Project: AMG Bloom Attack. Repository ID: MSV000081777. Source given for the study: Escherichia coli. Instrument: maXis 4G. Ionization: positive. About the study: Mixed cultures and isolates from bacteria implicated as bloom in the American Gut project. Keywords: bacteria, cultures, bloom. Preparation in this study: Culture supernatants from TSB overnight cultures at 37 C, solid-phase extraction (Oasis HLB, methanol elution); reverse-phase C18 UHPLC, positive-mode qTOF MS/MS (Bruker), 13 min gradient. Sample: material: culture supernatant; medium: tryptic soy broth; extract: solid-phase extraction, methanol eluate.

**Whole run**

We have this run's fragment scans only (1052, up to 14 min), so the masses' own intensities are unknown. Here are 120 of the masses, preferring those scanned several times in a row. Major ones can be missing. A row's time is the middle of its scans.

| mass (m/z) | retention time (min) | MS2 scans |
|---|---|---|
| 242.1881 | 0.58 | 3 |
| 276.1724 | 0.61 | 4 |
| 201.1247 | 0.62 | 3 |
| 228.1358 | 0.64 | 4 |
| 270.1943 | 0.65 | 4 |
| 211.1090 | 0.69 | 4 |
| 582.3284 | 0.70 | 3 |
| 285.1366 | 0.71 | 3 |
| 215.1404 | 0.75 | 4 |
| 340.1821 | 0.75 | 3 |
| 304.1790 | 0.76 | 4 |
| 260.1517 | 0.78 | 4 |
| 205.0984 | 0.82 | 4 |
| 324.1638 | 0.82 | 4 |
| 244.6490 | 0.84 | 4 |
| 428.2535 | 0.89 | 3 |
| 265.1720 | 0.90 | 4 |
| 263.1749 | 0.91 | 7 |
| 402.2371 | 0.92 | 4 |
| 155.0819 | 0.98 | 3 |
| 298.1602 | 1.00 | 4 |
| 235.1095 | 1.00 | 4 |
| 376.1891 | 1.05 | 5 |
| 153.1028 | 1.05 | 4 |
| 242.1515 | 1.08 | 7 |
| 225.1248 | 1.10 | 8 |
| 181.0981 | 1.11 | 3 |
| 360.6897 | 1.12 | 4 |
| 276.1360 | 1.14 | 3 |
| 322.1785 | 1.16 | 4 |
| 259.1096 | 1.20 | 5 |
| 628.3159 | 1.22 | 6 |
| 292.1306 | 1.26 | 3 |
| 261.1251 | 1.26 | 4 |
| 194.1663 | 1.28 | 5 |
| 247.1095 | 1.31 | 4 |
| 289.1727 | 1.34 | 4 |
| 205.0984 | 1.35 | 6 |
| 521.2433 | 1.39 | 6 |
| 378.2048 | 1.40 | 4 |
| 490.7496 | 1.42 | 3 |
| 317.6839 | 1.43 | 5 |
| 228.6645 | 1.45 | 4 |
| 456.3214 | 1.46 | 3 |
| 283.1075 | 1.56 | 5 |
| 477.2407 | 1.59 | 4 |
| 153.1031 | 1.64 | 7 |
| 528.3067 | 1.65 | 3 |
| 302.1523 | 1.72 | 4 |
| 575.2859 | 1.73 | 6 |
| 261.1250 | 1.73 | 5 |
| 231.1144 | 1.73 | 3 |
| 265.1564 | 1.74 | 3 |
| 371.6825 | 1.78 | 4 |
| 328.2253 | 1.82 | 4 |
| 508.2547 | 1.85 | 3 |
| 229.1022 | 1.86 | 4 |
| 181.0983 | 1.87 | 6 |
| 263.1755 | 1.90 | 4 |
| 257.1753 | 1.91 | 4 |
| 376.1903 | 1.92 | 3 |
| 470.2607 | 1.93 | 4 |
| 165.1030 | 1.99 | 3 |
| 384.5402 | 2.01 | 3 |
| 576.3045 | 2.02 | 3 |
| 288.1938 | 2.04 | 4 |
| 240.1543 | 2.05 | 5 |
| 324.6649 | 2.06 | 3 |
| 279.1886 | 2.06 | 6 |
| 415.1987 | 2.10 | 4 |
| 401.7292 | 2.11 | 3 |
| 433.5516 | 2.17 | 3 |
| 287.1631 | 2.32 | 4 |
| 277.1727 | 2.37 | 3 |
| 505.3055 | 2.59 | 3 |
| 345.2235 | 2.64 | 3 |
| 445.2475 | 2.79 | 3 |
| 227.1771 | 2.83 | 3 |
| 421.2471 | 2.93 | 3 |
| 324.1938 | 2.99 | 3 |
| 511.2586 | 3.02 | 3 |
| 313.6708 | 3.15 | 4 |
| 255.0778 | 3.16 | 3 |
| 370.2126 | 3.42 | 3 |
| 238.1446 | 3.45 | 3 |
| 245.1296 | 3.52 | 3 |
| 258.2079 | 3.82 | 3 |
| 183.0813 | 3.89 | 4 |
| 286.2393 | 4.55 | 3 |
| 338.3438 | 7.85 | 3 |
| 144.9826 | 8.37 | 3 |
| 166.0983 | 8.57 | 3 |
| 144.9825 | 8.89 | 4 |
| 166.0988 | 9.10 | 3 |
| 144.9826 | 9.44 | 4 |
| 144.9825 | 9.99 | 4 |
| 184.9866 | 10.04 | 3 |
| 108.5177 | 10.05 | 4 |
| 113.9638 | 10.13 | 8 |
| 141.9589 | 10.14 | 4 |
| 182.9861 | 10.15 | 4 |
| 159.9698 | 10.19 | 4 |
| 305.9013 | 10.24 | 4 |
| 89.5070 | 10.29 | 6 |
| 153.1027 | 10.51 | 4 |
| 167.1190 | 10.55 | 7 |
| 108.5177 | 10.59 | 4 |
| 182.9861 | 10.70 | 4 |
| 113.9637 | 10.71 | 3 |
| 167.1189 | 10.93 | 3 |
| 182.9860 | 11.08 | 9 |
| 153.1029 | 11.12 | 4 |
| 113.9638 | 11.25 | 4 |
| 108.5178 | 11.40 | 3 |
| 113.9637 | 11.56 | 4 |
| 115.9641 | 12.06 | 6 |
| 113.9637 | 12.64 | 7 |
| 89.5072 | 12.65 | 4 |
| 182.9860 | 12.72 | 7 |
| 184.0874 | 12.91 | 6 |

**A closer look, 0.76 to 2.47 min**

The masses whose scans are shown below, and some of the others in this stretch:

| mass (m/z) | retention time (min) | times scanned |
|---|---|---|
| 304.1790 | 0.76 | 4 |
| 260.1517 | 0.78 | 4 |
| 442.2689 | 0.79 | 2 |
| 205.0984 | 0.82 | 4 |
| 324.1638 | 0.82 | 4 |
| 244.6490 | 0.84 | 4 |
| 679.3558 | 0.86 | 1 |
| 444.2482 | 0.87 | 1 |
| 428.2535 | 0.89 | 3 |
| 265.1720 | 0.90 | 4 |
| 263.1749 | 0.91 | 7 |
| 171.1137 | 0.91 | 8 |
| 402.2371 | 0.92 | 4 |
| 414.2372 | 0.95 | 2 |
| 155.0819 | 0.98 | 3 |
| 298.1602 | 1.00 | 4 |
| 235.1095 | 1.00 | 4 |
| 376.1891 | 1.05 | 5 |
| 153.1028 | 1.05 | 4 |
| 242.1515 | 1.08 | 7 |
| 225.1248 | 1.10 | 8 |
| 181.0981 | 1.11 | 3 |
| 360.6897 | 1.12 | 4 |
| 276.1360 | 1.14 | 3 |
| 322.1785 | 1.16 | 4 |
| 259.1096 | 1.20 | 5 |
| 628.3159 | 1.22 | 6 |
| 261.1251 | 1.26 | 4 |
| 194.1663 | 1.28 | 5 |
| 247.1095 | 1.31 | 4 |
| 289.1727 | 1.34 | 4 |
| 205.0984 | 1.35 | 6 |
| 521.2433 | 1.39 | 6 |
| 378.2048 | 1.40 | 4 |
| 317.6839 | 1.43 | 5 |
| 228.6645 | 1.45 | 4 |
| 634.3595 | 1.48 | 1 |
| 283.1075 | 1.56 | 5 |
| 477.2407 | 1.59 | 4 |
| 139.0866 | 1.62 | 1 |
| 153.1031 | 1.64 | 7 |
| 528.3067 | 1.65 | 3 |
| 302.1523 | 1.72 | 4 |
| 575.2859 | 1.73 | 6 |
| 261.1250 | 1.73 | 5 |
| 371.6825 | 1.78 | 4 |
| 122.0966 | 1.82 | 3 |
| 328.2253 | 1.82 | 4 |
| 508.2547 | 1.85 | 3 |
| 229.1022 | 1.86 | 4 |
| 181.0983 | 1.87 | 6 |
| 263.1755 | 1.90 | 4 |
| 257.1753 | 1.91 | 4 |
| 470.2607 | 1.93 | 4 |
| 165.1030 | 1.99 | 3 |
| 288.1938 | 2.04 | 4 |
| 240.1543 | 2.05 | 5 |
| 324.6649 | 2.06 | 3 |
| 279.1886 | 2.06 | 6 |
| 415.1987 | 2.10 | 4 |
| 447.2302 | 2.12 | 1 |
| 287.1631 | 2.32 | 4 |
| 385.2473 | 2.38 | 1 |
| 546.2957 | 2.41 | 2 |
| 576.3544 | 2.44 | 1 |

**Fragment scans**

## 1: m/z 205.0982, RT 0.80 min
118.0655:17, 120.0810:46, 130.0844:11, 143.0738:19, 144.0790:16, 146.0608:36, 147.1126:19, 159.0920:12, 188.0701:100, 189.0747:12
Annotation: [M+H]+ of C11H12N2O2. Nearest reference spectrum Tryptophan, NC(Cc1c[nH]c2ccccc12)C(=O)O; the fit is partial, so an isomer is as likely. Ambiguous: O=C(O)CNCc1c[nH]c2ccccc12 fits too. Compound class: Organoheterocyclic compounds > Indoles and derivatives.
Peak assignments:
118.0655 = C8H8N+
144.0790 = C10H10N+
146.0608 = C9H8NO+
159.0920 = C10H11N2+
188.0701 = C11H10NO2+

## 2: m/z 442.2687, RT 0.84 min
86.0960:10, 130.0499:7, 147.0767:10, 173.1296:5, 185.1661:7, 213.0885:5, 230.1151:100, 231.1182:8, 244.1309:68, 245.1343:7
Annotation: Ion C20H36N5O6+, likely [M+H]+ of C20H35N5O6; structure open. Estimated probability 0.98.
Possible structures for C20H35N5O6 [M+H]+ (probability):
CCC(C)C(N)C(=O)NC(C(=O)N1CCCC1C(=O)NC(CC(N)=O)C(=O)O)C(C)C (in silico): 8%
CC(C)CC(N)C(=O)NC(C(=O)N1CCCC1C(=O)NC(CC(N)=O)C(=O)O)C(C)C (in silico): 4%
other: 88%
Peak assignments:
86.0960 = C5H12N+
130.0499 = C5H8NO3+
147.0767 = C5H11N2O3+
173.1296 = C8H17N2O2+
185.1661 = C10H21N2O+

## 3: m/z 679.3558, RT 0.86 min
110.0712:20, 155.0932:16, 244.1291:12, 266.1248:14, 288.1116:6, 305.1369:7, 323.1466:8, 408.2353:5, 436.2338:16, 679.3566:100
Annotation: Ion C29H47N10O9+, likely [M+H]+ of C29H46N10O9; structure open. Estimated probability 0.97. Class: Polypeptides.
Peak assignments:
110.0712 = C5H8N3+
155.0932 = C6H11N4O+
679.3566 = C29H47N10O9+ (precursor)

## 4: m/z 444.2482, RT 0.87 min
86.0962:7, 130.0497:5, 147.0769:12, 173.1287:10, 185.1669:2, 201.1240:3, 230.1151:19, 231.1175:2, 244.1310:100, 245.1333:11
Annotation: Ion C19H34N5O7+, likely [M+H]+ of C19H33N5O7; structure open. Estimated probability 0.97.
Possible structures for C19H33N5O7 [M+H]+ (probability):
CCC(C)C(NC(=O)C(N)CO)C(=O)N1CCCC1C(=O)NC(CCC(N)=O)C(=O)O (in silico): 9%
CC(C)CC(NC(=O)C(N)CO)C(=O)N1CCCC1C(=O)NC(CCC(N)=O)C(=O)O (in silico): 6%
other: 85%
Peak assignments:
86.0962 = C5H12N+
130.0497 = C5H8NO3+
147.0769 = C5H11N2O3+
173.1287 = C8H17N2O2+

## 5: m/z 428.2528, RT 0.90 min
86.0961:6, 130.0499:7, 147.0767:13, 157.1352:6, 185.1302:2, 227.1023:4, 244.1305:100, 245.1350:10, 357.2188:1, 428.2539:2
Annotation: Ion C19H34N5O6+, likely [M+H]+ of C19H33N5O6; structure open. Estimated probability 1.00. Class: Polypeptides.
Possible structures for C19H33N5O6 [M+H]+ (probability):
CCC(C)C(NC(=O)C(C)N)C(=O)N1CCCC1C(=O)NC(CCC(N)=O)C(=O)O (in silico): 14%
CC(C)CC(NC(=O)C(C)N)C(=O)N1CCCC1C(=O)NC(CCC(N)=O)C(=O)O (in silico): 9%
other: 77%
Peak assignments:
86.0961 = C5H12N+
130.0499 = C5H8NO3+
147.0767 = C5H11N2O3+
428.2539 = C19H34N5O6+ (precursor)

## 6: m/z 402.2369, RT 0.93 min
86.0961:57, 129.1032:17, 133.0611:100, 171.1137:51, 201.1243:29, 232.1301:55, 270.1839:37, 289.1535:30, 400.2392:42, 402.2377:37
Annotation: Ion C17H32N5O6+, likely [M+H]+ of C17H31N5O6; structure open. Estimated probability 0.98. Class: Polypeptides.
Possible structures for C17H31N5O6 [M+H]+ (probability):
CCC(C)C(N)C(=O)NCC(=O)NC(C(=O)NC(CC(N)=O)C(=O)O)C(C)C (in silico): 7%
CC(C)CC(N)C(=O)NCC(=O)NC(C(=O)NC(CC(N)=O)C(=O)O)C(C)C (in silico): 5%
other: 88%
Peak assignments:
86.0961 = C5H12N+
129.1032 = C6H13N2O+
133.0611 = C4H9N2O3+
171.1137 = C8H15N2O2+
201.1243 = C9H17N2O3+
289.1535 = C16H21N2O3+
402.2377 = C17H32N5O6+ (precursor)

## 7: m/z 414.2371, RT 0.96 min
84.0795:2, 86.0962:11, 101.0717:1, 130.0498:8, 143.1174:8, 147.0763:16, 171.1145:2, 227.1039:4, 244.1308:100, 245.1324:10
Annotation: Ion C18H32N5O6+, likely [M+H]+ of C18H31N5O6; structure open. Estimated probability 0.99. Class: Polypeptides.
Possible structures for C18H31N5O6 [M+H]+ (probability):
CCC(C)C(NC(=O)CN)C(=O)N1CCCC1C(=O)NC(CCC(N)=O)C(=O)O (in silico): 11%
CC(C)CC(NC(=O)CN)C(=O)N1CCCC1C(=O)NC(CCC(N)=O)C(=O)O (in silico): 5%
other: 84%
Peak assignments:
86.0962 = C5H12N+
130.0498 = C5H8NO3+
143.1174 = C7H15N2O+
147.0763 = C5H11N2O3+

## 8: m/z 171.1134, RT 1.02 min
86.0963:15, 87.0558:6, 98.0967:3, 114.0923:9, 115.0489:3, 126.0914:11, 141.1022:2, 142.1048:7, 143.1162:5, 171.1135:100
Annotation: Ion C8H15N2O2+, likely [M+H]+ of C8H14N2O2; structure open. Estimated probability 0.96.
Possible structures for C8H14N2O2 [M+H]+ (probability):
3-(2-methylpropyl)piperazine-2,5-dione, CC(C)CC1NC(=O)CNC1=O: 35%
CCC(C)C1NC(=O)CNC1=O: 15%
other: 50%
Peak assignments:
86.0963 = C5H12N+
87.0558 = C3H7N2O+
98.0967 = C6H12N+
114.0923 = C6H12NO+
115.0489 = C4H7N2O2+
126.0914 = C7H12NO+
141.1022 = C7H13N2O+
143.1162 = C7H15N2O+
171.1135 = C8H15N2O2+ (precursor)

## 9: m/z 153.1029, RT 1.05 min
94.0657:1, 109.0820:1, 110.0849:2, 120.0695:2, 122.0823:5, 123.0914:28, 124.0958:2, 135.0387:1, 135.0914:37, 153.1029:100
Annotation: Ion formula C8H13N2O+; adduct and structure open. Estimated probability 1.00.
Peak assignments:
123.0914 = C7H11N2+
135.0914 = C8H11N2+
153.1029 = C8H13N2O+ (precursor)

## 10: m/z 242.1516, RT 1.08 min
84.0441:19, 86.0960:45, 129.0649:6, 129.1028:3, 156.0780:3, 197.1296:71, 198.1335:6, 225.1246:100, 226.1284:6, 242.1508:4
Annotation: Tentatively CC(C)CC1NC(=O)C(CCC(N)=O)NC1=O or a related isomer (C11H19N3O3, [M+H]+). Estimated probability 0.63. Class: Carboxylic acids and derivatives.
Peak assignments:
84.0441 = C4H6NO+
86.0960 = C5H12N+
129.0649 = C5H9N2O2+
197.1296 = C10H17N2O2+
225.1246 = C11H17N2O3+
242.1508 = C11H20N3O3+ (precursor)

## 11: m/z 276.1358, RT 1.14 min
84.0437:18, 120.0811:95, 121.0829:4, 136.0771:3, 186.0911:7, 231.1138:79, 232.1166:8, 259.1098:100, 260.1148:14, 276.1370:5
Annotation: Ion formula C14H18N3O3+; adduct and structure open. Estimated probability 1.00. Class: Carboxylic acids and derivatives.
Peak assignments:
84.0437 = C4H6NO+
120.0811 = C8H10N+
186.0911 = C12H12NO+
231.1138 = C13H15N2O2+
259.1098 = C14H15N2O3+

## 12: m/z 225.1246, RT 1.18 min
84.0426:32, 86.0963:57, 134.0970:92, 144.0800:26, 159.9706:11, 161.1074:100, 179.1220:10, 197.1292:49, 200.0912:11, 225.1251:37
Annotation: Elutes with scan 10, and together they fit one molecule, C11H19N3O3, as [M+H]+ there and [M+H-NH3]+ here. So this ion is probably C11H17N2O3+.
Possible structures for C11H18N2O4 [M+H-H2O]+ (probability):
Pyroglutamylleucine, CC(C)CC(NC(=O)C1CCC(=O)N1)C(=O)O: 17%
CC(C)CC1NC(=O)C(CCC(=O)O)NC1=O: 6%
3-(5-butan-2-yl-3,6-dioxopiperazin-2-yl)propanoic acid, CCC(C)C1NC(=O)C(CCC(=O)O)NC1=O: 4%
other: 73%
Peak assignments:
84.0426 = C4H6NO+
86.0963 = C5H12N+
134.0970 = C9H12N+
144.0800 = C10H10N+
161.1074 = C10H13N2+
197.1292 = C10H17N2O2+
225.1251 = C11H17N2O3+ (precursor)

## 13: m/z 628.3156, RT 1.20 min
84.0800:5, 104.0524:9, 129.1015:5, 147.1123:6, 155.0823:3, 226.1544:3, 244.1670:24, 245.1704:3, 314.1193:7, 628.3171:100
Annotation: Ion C27H46N7O8S+, likely [M+H]+ of C27H45N7O8S; structure open. Estimated probability 0.93. Class: Polypeptides.
Possible structures for C27H45N7O8S [M+H]+ (probability):
CSCCC(NC(=O)C(C)NC(=O)C1CCC(=O)N1)C(=O)NC(C)C(=O)N1CCCC1C(=O)NC(CCCCN)C(=O)O (in silico): 20%
other: 80%
Peak assignments:
84.0800 = C5H10N+
104.0524 = C4H10NS+
129.1015 = C6H13N2O+
147.1123 = C6H15N2O2+
155.0823 = C7H11N2O2+
226.1544 = C11H20N3O2+
628.3171 = C27H46N7O8S+ (precursor)

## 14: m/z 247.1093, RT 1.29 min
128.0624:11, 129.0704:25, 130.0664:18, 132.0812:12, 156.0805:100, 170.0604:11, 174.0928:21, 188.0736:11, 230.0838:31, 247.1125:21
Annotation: Ion C13H15N2O3+, likely [M+H]+ of C13H14N2O3; structure open. Estimated probability 0.91.
Possible structures for C13H14N2O3 [M+H]+ (probability):
O=C(O)C1Cc2c([nH]c3ccccc23)C(CO)N1: 43%
2-amino-5-(1H-indol-3-yl)-4-oxopentanoic acid, NC(CC(=O)Cc1c[nH]c2ccccc12)C(=O)O: 4%
other: 53%
Peak assignments:
129.0704 = C10H9+
130.0664 = C9H8N+
132.0812 = C9H10N+
156.0805 = C11H10N+
170.0604 = C11H8NO+

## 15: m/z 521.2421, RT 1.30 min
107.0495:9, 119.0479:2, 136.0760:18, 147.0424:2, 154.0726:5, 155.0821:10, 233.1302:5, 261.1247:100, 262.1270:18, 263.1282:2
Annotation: Ion formula C28H33N4O6+; adduct and structure open. Estimated probability 1.00.
Peak assignments:
107.0495 = C7H7O+
136.0760 = C8H10NO+
155.0821 = C7H11N2O2+

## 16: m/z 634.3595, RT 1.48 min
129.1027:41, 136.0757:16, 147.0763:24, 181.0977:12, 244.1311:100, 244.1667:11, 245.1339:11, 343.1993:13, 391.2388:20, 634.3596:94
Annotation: Ion C30H48N7O8+, likely [M+H]+ of C30H47N7O8; structure open. Estimated probability 0.99. Class: Carboxylic acids and derivatives.
Possible structures for C30H47N7O8 [M+H]+ (probability):
CC(C)C(NC(=O)C(CCCCN)NC(=O)C(N)Cc1ccc(O)cc1)C(=O)N1CCCC1C(=O)NC(CCC(N)=O)C(=O)O (in silico): 12%
CC(C)C(NC(=O)C(Cc1ccc(O)cc1)NC(=O)C(N)CCCCN)C(=O)N1CCCC1C(=O)NC(CCC(N)=O)C(=O)O (in silico): 3%
other: 85%
Peak assignments:
129.1027 = C6H13N2O+
136.0757 = C8H10NO+
147.0763 = C5H11N2O3+
181.0977 = C9H13N2O2+
634.3596 = C30H48N7O8+ (precursor)

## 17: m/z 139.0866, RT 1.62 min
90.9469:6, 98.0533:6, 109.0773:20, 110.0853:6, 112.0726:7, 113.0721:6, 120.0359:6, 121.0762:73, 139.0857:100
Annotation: Ion C7H11N2O+, likely [M+H]+ of C7H10N2O; structure open. Estimated probability 0.84.
Peak assignments:
109.0773 = C6H9N2+
113.0721 = C5H9N2O+
121.0762 = C7H9N2+
139.0857 = C7H11N2O+ (precursor)

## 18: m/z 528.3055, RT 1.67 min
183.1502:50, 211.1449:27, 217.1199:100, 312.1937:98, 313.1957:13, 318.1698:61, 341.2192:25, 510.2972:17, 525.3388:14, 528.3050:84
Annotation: Ion C24H42N5O8+, likely [M+H]+ of C24H41N5O8; structure open. Estimated probability 0.99. Class: Polypeptides.
Possible structures for C24H41N5O8 [M+H]+ (probability):
CCC(C)C(NC(=O)C1CCCN1)C(=O)NC(C(=O)N1CCCC1C(=O)NC(C(=O)O)C(C)O)C(C)O (in silico): 8%
CC(C)CC(NC(=O)C1CCCN1)C(=O)NC(C(=O)N1CCCC1C(=O)NC(C(=O)O)C(C)O)C(C)O (in silico): 5%
other: 87%
Peak assignments:
183.1502 = C10H19N2O+
211.1449 = C11H19N2O2+
312.1937 = C15H26N3O4+
318.1698 = C18H24NO4+
528.3050 = C24H42N5O8+ (precursor)

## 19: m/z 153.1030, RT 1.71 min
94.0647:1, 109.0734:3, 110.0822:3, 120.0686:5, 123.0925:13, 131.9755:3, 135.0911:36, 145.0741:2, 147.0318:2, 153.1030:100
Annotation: Ion C8H13N2O+, likely [M+H]+ of C8H12N2O; structure open. Estimated probability 0.92.
Peak assignments:
94.0647 = C6H8N+
123.0925 = C7H11N2+
135.0911 = C8H11N2+
153.1030 = C8H13N2O+ (precursor)

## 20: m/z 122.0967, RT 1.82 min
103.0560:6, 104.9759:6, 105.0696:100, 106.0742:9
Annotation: Ion formula C8H12N+; adduct and structure open. Estimated probability 1.00. Class: Benzene and substituted derivatives.
Peak assignments:
105.0696 = C8H9+

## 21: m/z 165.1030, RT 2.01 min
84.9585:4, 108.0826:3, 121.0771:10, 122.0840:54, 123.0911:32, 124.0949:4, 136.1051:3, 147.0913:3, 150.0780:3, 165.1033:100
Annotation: Ion C9H13N2O+, likely [M+H]+ of C9H12N2O; structure open. Estimated probability 0.97. Class: Diazines.
Peak assignments:
121.0771 = C7H9N2+
123.0911 = C7H11N2+
147.0913 = C9H11N2+
165.1033 = C9H13N2O+ (precursor)

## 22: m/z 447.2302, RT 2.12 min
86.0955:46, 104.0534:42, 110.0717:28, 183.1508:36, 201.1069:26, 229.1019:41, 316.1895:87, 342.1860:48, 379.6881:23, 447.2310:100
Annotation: Ion C19H35N4O6S+, likely [M+H]+ of C19H34N4O6S; structure open. Estimated probability 0.99.
Possible structures for C19H34N4O6S [M+H]+ (probability):
CSCCC(N)C(=O)N1CCCC1C(=O)NC(CC(C)C)C(=O)NC(CO)C(=O)O (in silico): 8%
CCC(C)C(NC(=O)C1CCCN1C(=O)C(N)CCSC)C(=O)NC(CO)C(=O)O (in silico): 7%
other: 85%
Peak assignments:
86.0955 = C5H12N+
104.0534 = C4H10NS+
110.0717 = C5H8N3+
201.1069 = C9H17N2OS+
342.1860 = C16H28N3O3S+
447.2310 = C19H35N4O6S+ (precursor)

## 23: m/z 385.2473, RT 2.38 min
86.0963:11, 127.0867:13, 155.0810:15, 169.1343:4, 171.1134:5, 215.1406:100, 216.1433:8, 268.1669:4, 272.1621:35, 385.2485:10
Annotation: Ion C18H33N4O5+, likely [M+H]+ of C18H32N4O5; structure open. Estimated probability 0.99. Class: Polypeptides.
Possible structures for C18H32N4O5 [M+H]+ (probability):
CCC(C)C(N)C(=O)NCC(=O)N1CCCC1C(=O)NC(C(=O)O)C(C)C (in silico): 11%
CC(C)CC(N)C(=O)NCC(=O)N1CCCC1C(=O)NC(C(=O)O)C(C)C (in silico): 11%
other: 78%
Peak assignments:
86.0963 = C5H12N+
127.0867 = C6H11N2O+
155.0810 = C7H11N2O2+
171.1134 = C8H15N2O2+

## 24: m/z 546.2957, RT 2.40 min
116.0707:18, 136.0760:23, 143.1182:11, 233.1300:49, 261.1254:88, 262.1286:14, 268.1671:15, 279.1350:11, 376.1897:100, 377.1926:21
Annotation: Ion C27H40N5O7+, likely [M+H]+ of C27H39N5O7; structure open. Estimated probability 1.00. Class: Polypeptides.
Possible structures for C27H39N5O7 [M+H]+ (probability):
CC(N)C(=O)NC(C(=O)N1CCCC1C(=O)NC(Cc1ccc(O)cc1)C(=O)N1CCCC1C(=O)O)C(C)C: 9%
CCC(C)C(NC(=O)CN)C(=O)N1CCCC1C(=O)NC(Cc1ccc(O)cc1)C(=O)N1CCCC1C(=O)O (in silico): 3%
other: 88%
Peak assignments:
116.0707 = C5H10NO2+
136.0760 = C8H10NO+
143.1182 = C7H15N2O+

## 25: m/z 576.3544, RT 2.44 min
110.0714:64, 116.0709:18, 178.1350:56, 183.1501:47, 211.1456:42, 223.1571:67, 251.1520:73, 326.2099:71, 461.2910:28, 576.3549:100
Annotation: Ion C28H46N7O6+, likely [M+H]+ of C28H45N7O6; structure open. Estimated probability 1.00.
Possible structures for C28H45N7O6 [M+H]+ (probability):
CC(C)CC(NC(=O)C1CCCN1C(=O)C(CC(C)C)NC(=O)C(N)Cc1cnc[nH]1)C(=O)N1CCCC1C(=O)O: 13%
CCC(C)C(NC(=O)C1CCCN1C(=O)C(NC(=O)C(N)Cc1cnc[nH]1)C(C)CC)C(=O)N1CCCC1C(=O)O (in silico): 4%
CCC(C)C(NC(=O)C(N)Cc1cnc[nH]1)C(=O)N1CCCC1C(=O)NC(CC(C)C)C(=O)N1CCCC1C(=O)O (in silico): 3%
other: 80%
Peak assignments:
110.0714 = C5H8N3+
116.0709 = C5H10NO2+
183.1501 = C10H19N2O+
576.3549 = C28H46N7O6+ (precursor)

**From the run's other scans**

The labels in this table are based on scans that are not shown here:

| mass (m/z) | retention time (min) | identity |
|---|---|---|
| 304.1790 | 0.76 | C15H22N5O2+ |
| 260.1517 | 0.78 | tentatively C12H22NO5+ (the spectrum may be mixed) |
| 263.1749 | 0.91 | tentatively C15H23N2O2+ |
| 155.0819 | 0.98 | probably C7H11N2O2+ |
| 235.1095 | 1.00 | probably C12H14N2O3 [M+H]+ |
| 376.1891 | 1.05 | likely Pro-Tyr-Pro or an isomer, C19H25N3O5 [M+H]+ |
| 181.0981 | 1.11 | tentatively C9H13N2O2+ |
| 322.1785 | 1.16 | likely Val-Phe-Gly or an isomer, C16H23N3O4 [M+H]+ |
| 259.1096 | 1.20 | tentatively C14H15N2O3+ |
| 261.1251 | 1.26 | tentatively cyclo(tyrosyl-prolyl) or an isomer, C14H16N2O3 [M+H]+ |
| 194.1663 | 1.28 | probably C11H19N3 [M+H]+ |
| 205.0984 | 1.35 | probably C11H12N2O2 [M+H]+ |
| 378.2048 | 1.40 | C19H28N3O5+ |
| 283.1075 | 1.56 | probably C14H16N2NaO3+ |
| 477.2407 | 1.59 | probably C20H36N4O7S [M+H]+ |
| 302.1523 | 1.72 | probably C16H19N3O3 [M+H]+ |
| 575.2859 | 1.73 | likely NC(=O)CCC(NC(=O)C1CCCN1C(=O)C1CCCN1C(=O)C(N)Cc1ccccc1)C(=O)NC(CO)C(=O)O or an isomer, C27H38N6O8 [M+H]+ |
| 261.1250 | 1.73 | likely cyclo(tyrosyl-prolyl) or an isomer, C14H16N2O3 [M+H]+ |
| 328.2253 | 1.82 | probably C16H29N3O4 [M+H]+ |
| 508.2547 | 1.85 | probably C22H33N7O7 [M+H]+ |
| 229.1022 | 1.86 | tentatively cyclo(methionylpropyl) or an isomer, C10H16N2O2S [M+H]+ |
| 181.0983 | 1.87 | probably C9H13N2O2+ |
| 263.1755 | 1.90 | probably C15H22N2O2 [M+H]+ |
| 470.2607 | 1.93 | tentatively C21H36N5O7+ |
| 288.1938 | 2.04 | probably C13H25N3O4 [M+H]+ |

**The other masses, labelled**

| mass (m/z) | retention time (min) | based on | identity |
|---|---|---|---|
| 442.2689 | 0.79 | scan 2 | probably C20H35N5O6 [M+H]+ |
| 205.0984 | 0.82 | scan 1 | tentatively Tryptophan or an isomer, C11H12N2O2 [M+H]+ |
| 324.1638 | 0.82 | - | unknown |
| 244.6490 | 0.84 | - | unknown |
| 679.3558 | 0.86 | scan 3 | probably C29H46N10O9 [M+H]+ |
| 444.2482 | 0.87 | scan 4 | probably C19H33N5O7 [M+H]+ |
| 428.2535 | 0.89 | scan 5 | probably C19H33N5O6 [M+H]+ |
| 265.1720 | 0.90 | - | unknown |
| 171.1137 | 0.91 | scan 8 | probably C8H14N2O2 [M+H]+ |
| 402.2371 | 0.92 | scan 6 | probably C17H31N5O6 [M+H]+ |
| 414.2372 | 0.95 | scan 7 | probably C18H31N5O6 [M+H]+ |
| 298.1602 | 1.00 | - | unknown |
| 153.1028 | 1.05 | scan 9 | C8H13N2O+ |
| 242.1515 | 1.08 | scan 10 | tentatively CC(C)CC1NC(=O)C(CCC(N)=O)NC1=O or an isomer, C11H19N3O3 [M+H]+ |
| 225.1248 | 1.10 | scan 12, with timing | probably [M+H-NH3]+ of the molecule that gives 242.1515 (tentatively CC(C)CC1NC(=O)C(CCC(N)=O)NC1=O or an isomer) |
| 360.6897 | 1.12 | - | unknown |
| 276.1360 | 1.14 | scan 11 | C14H18N3O3+ |
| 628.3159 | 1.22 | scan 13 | probably C27H45N7O8S [M+H]+ |
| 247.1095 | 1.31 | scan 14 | probably C13H14N2O3 [M+H]+ |
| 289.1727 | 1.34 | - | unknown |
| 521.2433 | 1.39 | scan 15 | C28H33N4O6+ |
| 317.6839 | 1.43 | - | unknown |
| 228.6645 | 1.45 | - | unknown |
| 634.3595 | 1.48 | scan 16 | probably C30H47N7O8 [M+H]+ |
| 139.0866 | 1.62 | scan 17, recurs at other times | probably C7H10N2O [M+H]+ (perhaps background, or a peak's tail) |
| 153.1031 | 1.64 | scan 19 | probably C8H12N2O [M+H]+ |
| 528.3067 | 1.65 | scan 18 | probably C24H41N5O8 [M+H]+ |
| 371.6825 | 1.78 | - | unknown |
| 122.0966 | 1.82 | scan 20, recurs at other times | C8H12N+ (perhaps background, or a peak's tail) |
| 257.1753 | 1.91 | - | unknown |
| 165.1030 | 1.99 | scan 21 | probably C9H12N2O [M+H]+ |
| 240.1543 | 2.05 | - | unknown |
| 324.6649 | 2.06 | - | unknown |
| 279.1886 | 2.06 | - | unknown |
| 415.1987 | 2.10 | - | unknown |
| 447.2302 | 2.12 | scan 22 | probably C19H34N4O6S [M+H]+ |
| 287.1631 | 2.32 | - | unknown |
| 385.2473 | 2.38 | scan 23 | probably C18H32N4O5 [M+H]+ |
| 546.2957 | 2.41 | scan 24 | probably C27H39N5O7 [M+H]+ |
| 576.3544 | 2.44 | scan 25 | probably C28H45N7O6 [M+H]+ |

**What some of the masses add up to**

- At 1.08 min, 2 masses probably come from one molecule, tentatively CC(C)CC1NC(=O)C(CCC(N)=O)NC1=O or an isomer (C11H19N3O3): 242.1515 [M+H]+ and 225.1248 [M+H-NH3]+.